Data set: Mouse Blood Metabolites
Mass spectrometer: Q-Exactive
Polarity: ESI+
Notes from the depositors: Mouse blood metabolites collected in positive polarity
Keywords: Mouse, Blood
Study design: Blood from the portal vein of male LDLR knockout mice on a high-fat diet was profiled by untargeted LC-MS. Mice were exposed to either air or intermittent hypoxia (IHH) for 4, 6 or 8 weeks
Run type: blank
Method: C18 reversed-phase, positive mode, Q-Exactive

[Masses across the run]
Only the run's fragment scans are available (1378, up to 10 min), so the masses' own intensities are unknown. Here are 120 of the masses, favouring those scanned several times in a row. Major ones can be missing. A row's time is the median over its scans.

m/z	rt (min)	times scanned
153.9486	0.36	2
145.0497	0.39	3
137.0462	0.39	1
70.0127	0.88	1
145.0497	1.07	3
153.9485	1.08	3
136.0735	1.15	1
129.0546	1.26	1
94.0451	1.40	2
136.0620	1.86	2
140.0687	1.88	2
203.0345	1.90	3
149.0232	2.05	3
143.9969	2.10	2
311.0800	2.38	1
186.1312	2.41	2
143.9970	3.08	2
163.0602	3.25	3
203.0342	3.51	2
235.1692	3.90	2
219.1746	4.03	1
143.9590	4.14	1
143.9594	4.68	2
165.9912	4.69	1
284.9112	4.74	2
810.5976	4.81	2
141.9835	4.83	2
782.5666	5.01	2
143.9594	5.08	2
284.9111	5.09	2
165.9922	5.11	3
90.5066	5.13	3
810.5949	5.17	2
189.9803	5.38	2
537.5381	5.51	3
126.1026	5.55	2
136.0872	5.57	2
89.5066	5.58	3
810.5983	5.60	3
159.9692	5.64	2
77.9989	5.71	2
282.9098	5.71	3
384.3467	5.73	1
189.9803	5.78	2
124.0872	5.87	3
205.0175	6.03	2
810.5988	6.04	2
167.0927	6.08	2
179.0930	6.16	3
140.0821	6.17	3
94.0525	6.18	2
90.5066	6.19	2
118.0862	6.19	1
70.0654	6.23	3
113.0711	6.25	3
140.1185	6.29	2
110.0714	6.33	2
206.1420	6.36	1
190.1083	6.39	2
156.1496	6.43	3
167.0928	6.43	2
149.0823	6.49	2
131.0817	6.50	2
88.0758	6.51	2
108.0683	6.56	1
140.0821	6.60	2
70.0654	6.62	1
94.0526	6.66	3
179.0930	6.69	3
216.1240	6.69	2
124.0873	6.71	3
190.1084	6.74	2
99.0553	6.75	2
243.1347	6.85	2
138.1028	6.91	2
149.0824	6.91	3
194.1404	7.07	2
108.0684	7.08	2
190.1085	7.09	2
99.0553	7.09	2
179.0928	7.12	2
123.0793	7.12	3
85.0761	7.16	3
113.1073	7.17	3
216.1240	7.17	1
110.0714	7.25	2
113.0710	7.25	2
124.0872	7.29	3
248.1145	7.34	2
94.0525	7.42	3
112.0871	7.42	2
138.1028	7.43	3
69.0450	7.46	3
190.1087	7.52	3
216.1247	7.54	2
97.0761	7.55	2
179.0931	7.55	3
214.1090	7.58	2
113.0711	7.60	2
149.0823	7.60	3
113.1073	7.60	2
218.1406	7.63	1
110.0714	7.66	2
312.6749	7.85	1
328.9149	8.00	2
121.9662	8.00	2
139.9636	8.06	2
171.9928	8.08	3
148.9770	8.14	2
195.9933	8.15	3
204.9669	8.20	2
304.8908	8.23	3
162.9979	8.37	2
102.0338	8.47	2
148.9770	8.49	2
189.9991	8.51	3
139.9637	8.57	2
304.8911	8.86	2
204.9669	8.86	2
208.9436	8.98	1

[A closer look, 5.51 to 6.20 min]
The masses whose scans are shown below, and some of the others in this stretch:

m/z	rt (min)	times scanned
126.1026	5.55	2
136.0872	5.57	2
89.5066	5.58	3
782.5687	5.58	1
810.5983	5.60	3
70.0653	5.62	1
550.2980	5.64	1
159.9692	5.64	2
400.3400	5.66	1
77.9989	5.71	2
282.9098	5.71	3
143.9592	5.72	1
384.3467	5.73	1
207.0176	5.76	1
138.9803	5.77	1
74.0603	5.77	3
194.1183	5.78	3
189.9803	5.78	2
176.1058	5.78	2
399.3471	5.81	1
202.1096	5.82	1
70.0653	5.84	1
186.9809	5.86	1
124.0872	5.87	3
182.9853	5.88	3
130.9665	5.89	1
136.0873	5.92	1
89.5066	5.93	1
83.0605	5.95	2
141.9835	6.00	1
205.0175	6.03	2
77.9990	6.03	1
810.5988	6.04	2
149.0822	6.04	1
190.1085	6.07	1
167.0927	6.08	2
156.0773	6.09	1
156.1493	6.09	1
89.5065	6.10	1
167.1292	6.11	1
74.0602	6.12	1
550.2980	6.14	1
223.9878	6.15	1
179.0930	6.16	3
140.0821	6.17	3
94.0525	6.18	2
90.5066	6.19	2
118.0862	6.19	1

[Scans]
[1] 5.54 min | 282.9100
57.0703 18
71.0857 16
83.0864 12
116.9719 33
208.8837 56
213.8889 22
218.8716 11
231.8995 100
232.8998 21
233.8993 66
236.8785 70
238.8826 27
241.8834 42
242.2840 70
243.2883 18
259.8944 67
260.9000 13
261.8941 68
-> Likely inorganic or metal-containing ion. (p = 0.80)

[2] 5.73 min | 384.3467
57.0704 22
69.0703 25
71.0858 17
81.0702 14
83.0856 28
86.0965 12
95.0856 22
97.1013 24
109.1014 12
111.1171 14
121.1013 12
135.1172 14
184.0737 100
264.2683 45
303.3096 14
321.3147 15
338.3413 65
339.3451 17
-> Mass differences fit CH2O2 to 338.3413. Low-mass fragments fit 135.1172 C10H15+, 121.1013 C9H13+, 111.1171 C8H15+, 109.1014 C8H13+, 97.1013 C7H13+, 95.0856 C7H11+, 86.0965 C5H12N+, 83.0856 C6H11+, 81.0702 C6H9+, 71.0858 C5H11+, 69.0703 C5H9+, 57.0704 C4H9+. Formula: undetermined. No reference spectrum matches.

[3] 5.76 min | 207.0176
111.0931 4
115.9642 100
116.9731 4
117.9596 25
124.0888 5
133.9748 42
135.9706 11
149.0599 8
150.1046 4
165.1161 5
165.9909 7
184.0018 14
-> Likely inorganic or metal-containing ion. This scan alone may not settle the call. (p = 0.78)

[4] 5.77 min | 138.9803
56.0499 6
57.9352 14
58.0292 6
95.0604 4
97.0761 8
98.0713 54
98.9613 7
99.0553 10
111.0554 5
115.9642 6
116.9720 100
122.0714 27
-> Formula: undetermined. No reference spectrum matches.

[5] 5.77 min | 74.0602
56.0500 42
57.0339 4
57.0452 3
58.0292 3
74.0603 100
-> Ion C3H8NO+, likely [M+H]+ of C3H7NO; structure open. (p = 0.96).
Fragment ions: 74.0603 precursor; 58.0292 C2H4NO+; 57.0339 C3H5O+; 56.0500 C3H6N+
Structure candidates for C3H7NO [M+H]+, most likely first: Aminoacetone, CC(=O)CN (0.42); Acetone oxime, CC(C)=NO (0.06); N-Methylacetamide, CNC(C)=O (0.03); 3-Aminopropanal, NCCC=O (0.03); something else (0.46)

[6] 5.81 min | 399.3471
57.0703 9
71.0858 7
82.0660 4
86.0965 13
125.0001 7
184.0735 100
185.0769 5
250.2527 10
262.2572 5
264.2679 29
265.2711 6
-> Low-mass fragments fit 86.0965 C5H12N+, 71.0858 C5H11+, 57.0703 C4H9+. Formula: undetermined. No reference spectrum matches.

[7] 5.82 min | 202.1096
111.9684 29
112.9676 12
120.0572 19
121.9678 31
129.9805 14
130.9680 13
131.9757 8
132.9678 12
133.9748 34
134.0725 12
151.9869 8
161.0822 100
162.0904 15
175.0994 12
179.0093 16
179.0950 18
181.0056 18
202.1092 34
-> Best ion formula, uncertain: C10H12N5+. This scan alone may not settle the call. Much of the strong signal is not assigned to this ion.

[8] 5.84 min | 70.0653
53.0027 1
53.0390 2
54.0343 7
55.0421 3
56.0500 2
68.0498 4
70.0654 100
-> Ion C4H8N+, likely [M+H]+ of C4H7N; structure open. (p = 0.99).
Fragment ions: 70.0654 precursor; 56.0500 C3H6N+; 54.0343 C3H4N+; 53.0390 C4H5+
Structure candidates for C4H7N [M+H]+, most likely first: 1-Pyrroline, C1=NCCC1 (0.15); 2-methylcyclopropan-1-imine, CC1CC1=N (0.04); something else (0.81)

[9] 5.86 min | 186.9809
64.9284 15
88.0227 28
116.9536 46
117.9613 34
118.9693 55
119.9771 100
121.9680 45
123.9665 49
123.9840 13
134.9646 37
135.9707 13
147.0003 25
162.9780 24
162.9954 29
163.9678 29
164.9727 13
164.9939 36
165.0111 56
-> Likely inorganic or metal-containing ion. This scan alone may not settle the call. (p = 0.72)

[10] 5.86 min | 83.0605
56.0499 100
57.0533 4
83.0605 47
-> Ion C4H7N2+, likely [M+H]+ of C4H6N2; structure open. (p = 0.95).
Fragment ions: 83.0605 precursor; 56.0499 C3H6N+
Structure candidates for C4H6N2 [M+H]+, most likely first: Fomepizole, Cc1cn[nH]c1 (0.39); 4-methylimidazole, Cc1cnc[nH]1 (0.09); something else (0.52)

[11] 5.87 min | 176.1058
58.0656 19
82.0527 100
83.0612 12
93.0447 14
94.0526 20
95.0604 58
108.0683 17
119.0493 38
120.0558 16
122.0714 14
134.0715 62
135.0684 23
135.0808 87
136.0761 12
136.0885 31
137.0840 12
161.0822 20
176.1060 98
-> Best ion formula, uncertain: C11H14NO+. This spectrum alone may not be enough to confirm it.

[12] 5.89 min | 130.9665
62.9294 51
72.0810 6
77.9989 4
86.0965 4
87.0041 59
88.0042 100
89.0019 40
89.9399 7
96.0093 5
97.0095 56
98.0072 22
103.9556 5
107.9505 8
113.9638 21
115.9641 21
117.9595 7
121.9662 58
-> Formula: undetermined. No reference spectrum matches.

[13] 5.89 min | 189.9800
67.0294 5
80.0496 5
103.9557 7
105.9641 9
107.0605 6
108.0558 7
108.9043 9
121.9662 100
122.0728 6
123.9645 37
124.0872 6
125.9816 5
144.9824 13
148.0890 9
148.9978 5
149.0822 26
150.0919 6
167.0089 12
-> Likely inorganic or metal-containing ion. (p = 0.80)

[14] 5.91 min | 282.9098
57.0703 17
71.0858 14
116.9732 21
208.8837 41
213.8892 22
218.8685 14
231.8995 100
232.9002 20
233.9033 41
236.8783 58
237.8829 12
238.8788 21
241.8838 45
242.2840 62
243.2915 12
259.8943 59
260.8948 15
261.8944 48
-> Likely inorganic or metal-containing ion. (p = 0.80)

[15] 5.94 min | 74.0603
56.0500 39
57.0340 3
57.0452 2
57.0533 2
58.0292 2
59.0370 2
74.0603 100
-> Ion C3H8NO+, likely [M+H]+ of C3H7NO; structure open. (p = 0.96).
Fragment ions: 74.0603 precursor; 58.0292 C2H4NO+; 57.0340 C3H5O+; 56.0500 C3H6N+
Structure candidates for C3H7NO [M+H]+, most likely first: Aminoacetone, CC(=O)CN (0.42); Acetone oxime, CC(C)=NO (0.06); N-Methylacetamide, CNC(C)=O (0.03); 3-Aminopropanal, NCCC=O (0.03); something else (0.46)

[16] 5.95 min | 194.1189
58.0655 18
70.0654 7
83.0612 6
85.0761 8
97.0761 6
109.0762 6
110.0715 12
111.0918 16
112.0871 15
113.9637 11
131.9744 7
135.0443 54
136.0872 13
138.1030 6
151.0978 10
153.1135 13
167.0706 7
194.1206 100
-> Low-mass fragments fit 70.0654 C4H8N+, 58.0655 C3H8N+. Ranked ion formulas (unconfirmed): C11H16NO2+, score 0.32. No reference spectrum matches.

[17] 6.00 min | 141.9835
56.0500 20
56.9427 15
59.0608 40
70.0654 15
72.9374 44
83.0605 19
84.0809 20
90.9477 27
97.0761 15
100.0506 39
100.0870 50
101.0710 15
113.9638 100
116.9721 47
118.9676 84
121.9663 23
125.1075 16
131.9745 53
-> Formula: undetermined. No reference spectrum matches.

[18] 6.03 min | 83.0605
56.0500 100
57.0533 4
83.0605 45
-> Ion C4H7N2+, likely [M+H]+ of C4H6N2; structure open. (p = 0.95).
Fragment ions: 83.0605 precursor; 56.0500 C3H6N+
Structure candidates for C4H6N2 [M+H]+, most likely first: Fomepizole, Cc1cn[nH]c1 (0.39); 4-methylimidazole, Cc1cnc[nH]1 (0.09); something else (0.52)

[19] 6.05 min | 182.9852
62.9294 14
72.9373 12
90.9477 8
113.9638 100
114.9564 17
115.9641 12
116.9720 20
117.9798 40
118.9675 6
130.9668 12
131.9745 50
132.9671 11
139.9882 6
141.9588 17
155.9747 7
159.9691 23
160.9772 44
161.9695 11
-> Likely inorganic or metal-containing ion. (p = 0.80)

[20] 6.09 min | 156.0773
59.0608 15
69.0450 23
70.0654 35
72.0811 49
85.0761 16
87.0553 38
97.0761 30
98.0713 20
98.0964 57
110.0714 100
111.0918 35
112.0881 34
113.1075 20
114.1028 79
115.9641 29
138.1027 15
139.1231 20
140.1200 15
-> [M+H]+ of C6H9N3O2; best candidate, uncertain: histidine, NC(Cc1c[nH]cn1)C(=O)O. (p = 0.61).
Fragment ions: 112.0881 C5H10N3+; 110.0714 C5H8N3+; 98.0713 C4H8N3+; 97.0761 C5H9N2+; 87.0553 C3H7N2O+; 85.0761 C4H9N2+; 72.0811 C4H10N+; 70.0654 C4H8N+; 69.0450 C3H5N2+; 59.0608 C2H7N2+
Structure candidates for C6H9N3O2 [M+H]+, most likely first: histidine, NC(Cc1c[nH]cn1)C(=O)O (0.61); something else (0.39)

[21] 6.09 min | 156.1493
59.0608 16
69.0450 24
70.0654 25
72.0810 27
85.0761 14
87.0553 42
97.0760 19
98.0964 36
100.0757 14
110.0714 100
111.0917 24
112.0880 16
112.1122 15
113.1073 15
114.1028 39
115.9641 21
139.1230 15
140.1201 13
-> Best ion formula, uncertain: C8H18N3+. (p = 0.76).
Fragment ions: 139.1230 C8H15N2+; 114.1028 C5H12N3+; 113.1073 C6H13N2+; 112.1122 C7H14N+; 112.0880 C5H10N3+; 111.0917 C6H11N2+; 98.0964 C6H12N+; 97.0760 C5H9N2+; 85.0761 C4H9N2+; 72.0810 C4H10N+; 70.0654 C4H8N+; 69.0450 C3H5N2+; 59.0608 C2H7N2+

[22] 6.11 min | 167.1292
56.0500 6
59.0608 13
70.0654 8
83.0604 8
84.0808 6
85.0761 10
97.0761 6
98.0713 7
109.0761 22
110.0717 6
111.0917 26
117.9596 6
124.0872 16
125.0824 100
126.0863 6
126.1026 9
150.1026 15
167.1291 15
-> Ion formula C8H15N4+; adduct and structure open. (p = 1.00).
Fragment ions: 167.1291 precursor; 150.1026 C8H12N3+; 126.1026 C6H12N3+; 125.0824 C5H9N4+; 124.0872 C6H10N3+; 111.0917 C6H11N2+; 110.0717 C5H8N3+; 109.0761 C6H9N2+; 98.0713 C4H8N3+; 97.0761 C5H9N2+; 85.0761 C4H9N2+; 84.0808 C5H10N+; 83.0604 C4H7N2+; 70.0654 C4H8N+; 59.0608 C2H7N2+; 56.0500 C3H6N+

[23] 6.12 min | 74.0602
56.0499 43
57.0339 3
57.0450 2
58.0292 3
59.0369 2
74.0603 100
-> Ion C3H8NO+, likely [M+H]+ of C3H7NO; structure open. (p = 0.96).
Fragment ions: 74.0603 precursor; 58.0292 C2H4NO+; 57.0339 C3H5O+; 56.0499 C3H6N+
Structure candidates for C3H7NO [M+H]+, most likely first: Aminoacetone, CC(=O)CN (0.42); Acetone oxime, CC(C)=NO (0.06); N-Methylacetamide, CNC(C)=O (0.03); 3-Aminopropanal, NCCC=O (0.03); something else (0.46)

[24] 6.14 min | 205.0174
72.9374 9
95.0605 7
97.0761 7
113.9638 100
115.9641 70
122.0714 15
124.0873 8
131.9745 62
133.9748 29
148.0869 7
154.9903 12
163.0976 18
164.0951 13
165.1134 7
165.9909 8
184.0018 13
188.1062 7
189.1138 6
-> Likely iron adduct ion: FeC7H9N4+. (p = 0.77)

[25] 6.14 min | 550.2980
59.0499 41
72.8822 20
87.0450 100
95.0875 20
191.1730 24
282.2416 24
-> Low-mass fragments fit 87.0450 C4H7O2+, 59.0499 C3H7O+. Formula: undetermined. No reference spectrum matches.

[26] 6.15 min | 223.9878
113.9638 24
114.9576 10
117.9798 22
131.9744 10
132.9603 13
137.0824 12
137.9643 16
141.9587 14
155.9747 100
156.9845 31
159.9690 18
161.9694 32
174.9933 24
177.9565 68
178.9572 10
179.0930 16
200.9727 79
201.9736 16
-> Likely inorganic or metal-containing ion. (p = 0.80)

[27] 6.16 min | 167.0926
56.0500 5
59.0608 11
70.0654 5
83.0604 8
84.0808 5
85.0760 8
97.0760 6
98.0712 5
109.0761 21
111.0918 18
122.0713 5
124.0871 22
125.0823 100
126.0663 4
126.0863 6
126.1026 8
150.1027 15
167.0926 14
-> Ion C7H11N4O+, likely [M+H]+ of C7H10N4O; structure open. (p = 0.89). Class: Organonitrogen compounds.
Fragment ions: 167.0926 precursor; 126.0663 C5H8N3O+; 125.0823 C5H9N4+; 124.0871 C6H10N3+; 122.0713 C6H8N3+; 111.0918 C6H11N2+; 109.0761 C6H9N2+; 98.0712 C4H8N3+; 97.0760 C5H9N2+; 85.0760 C4H9N2+; 84.0808 C5H10N+; 83.0604 C4H7N2+; 70.0654 C4H8N+; 59.0608 C2H7N2+; 56.0500 C3H6N+
Structure candidates for C7H10N4O [M+H]+, most likely first: CC(=O)Nc1nc(C)nc(C)n1 (in silico) (0.09); CC(=O)Nc1nnc(C)c(C)n1 (in silico) (0.05); N-(4-amino-2-methylpyrimidin-5-yl)acetamide, CC(=O)Nc1cnc(C)nc1N (0.04); something else (0.82)

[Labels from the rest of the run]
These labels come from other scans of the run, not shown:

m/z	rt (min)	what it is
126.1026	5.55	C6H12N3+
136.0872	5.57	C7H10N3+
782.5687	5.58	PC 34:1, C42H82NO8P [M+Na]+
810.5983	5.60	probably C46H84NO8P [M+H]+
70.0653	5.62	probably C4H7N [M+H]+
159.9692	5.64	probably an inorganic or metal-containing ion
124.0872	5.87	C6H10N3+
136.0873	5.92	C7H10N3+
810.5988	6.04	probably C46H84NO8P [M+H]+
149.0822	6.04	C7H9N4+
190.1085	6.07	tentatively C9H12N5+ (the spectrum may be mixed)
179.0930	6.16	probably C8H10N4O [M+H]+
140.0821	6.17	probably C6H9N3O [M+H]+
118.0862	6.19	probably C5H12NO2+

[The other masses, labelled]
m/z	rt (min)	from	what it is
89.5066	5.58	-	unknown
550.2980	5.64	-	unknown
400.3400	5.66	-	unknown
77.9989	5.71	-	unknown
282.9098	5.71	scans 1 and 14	probably an inorganic or metal-containing ion
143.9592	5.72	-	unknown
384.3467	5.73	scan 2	unknown
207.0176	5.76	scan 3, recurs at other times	probably an inorganic or metal-containing ion (perhaps background, or a peak's tail)
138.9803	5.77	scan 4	unknown
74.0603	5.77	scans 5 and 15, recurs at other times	probably C3H7NO [M+H]+ (perhaps background, or a peak's tail)
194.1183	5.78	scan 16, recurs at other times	unknown (perhaps background, or a peak's tail)
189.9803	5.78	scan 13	probably an inorganic or metal-containing ion
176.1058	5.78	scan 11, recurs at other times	tentatively C11H14NO+ (perhaps background, or a peak's tail)
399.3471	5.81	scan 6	unknown
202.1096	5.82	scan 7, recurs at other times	tentatively C10H12N5+ (the spectrum may be mixed) (perhaps background, or a peak's tail)
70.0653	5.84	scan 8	probably C4H7N [M+H]+
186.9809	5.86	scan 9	probably an inorganic or metal-containing ion
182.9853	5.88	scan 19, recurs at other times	probably an inorganic or metal-containing ion (perhaps background, or a peak's tail)
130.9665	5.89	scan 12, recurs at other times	unknown (perhaps background, or a peak's tail)
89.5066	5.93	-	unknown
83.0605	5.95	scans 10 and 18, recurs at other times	probably C4H6N2 [M+H]+ (perhaps background, or a peak's tail)
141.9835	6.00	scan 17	unknown
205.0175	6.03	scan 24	probably an iron adduct ion
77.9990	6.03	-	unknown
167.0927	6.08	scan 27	probably C7H10N4O [M+H]+
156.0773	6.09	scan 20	tentatively histidine, C6H9N3O2 [M+H]+
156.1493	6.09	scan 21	tentatively C8H18N3+
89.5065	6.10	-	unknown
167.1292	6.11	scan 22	C8H15N4+
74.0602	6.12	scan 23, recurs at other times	probably C3H7NO [M+H]+ (perhaps background, or a peak's tail)
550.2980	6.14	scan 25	unknown
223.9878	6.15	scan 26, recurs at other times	probably an inorganic or metal-containing ion (perhaps background, or a peak's tail)
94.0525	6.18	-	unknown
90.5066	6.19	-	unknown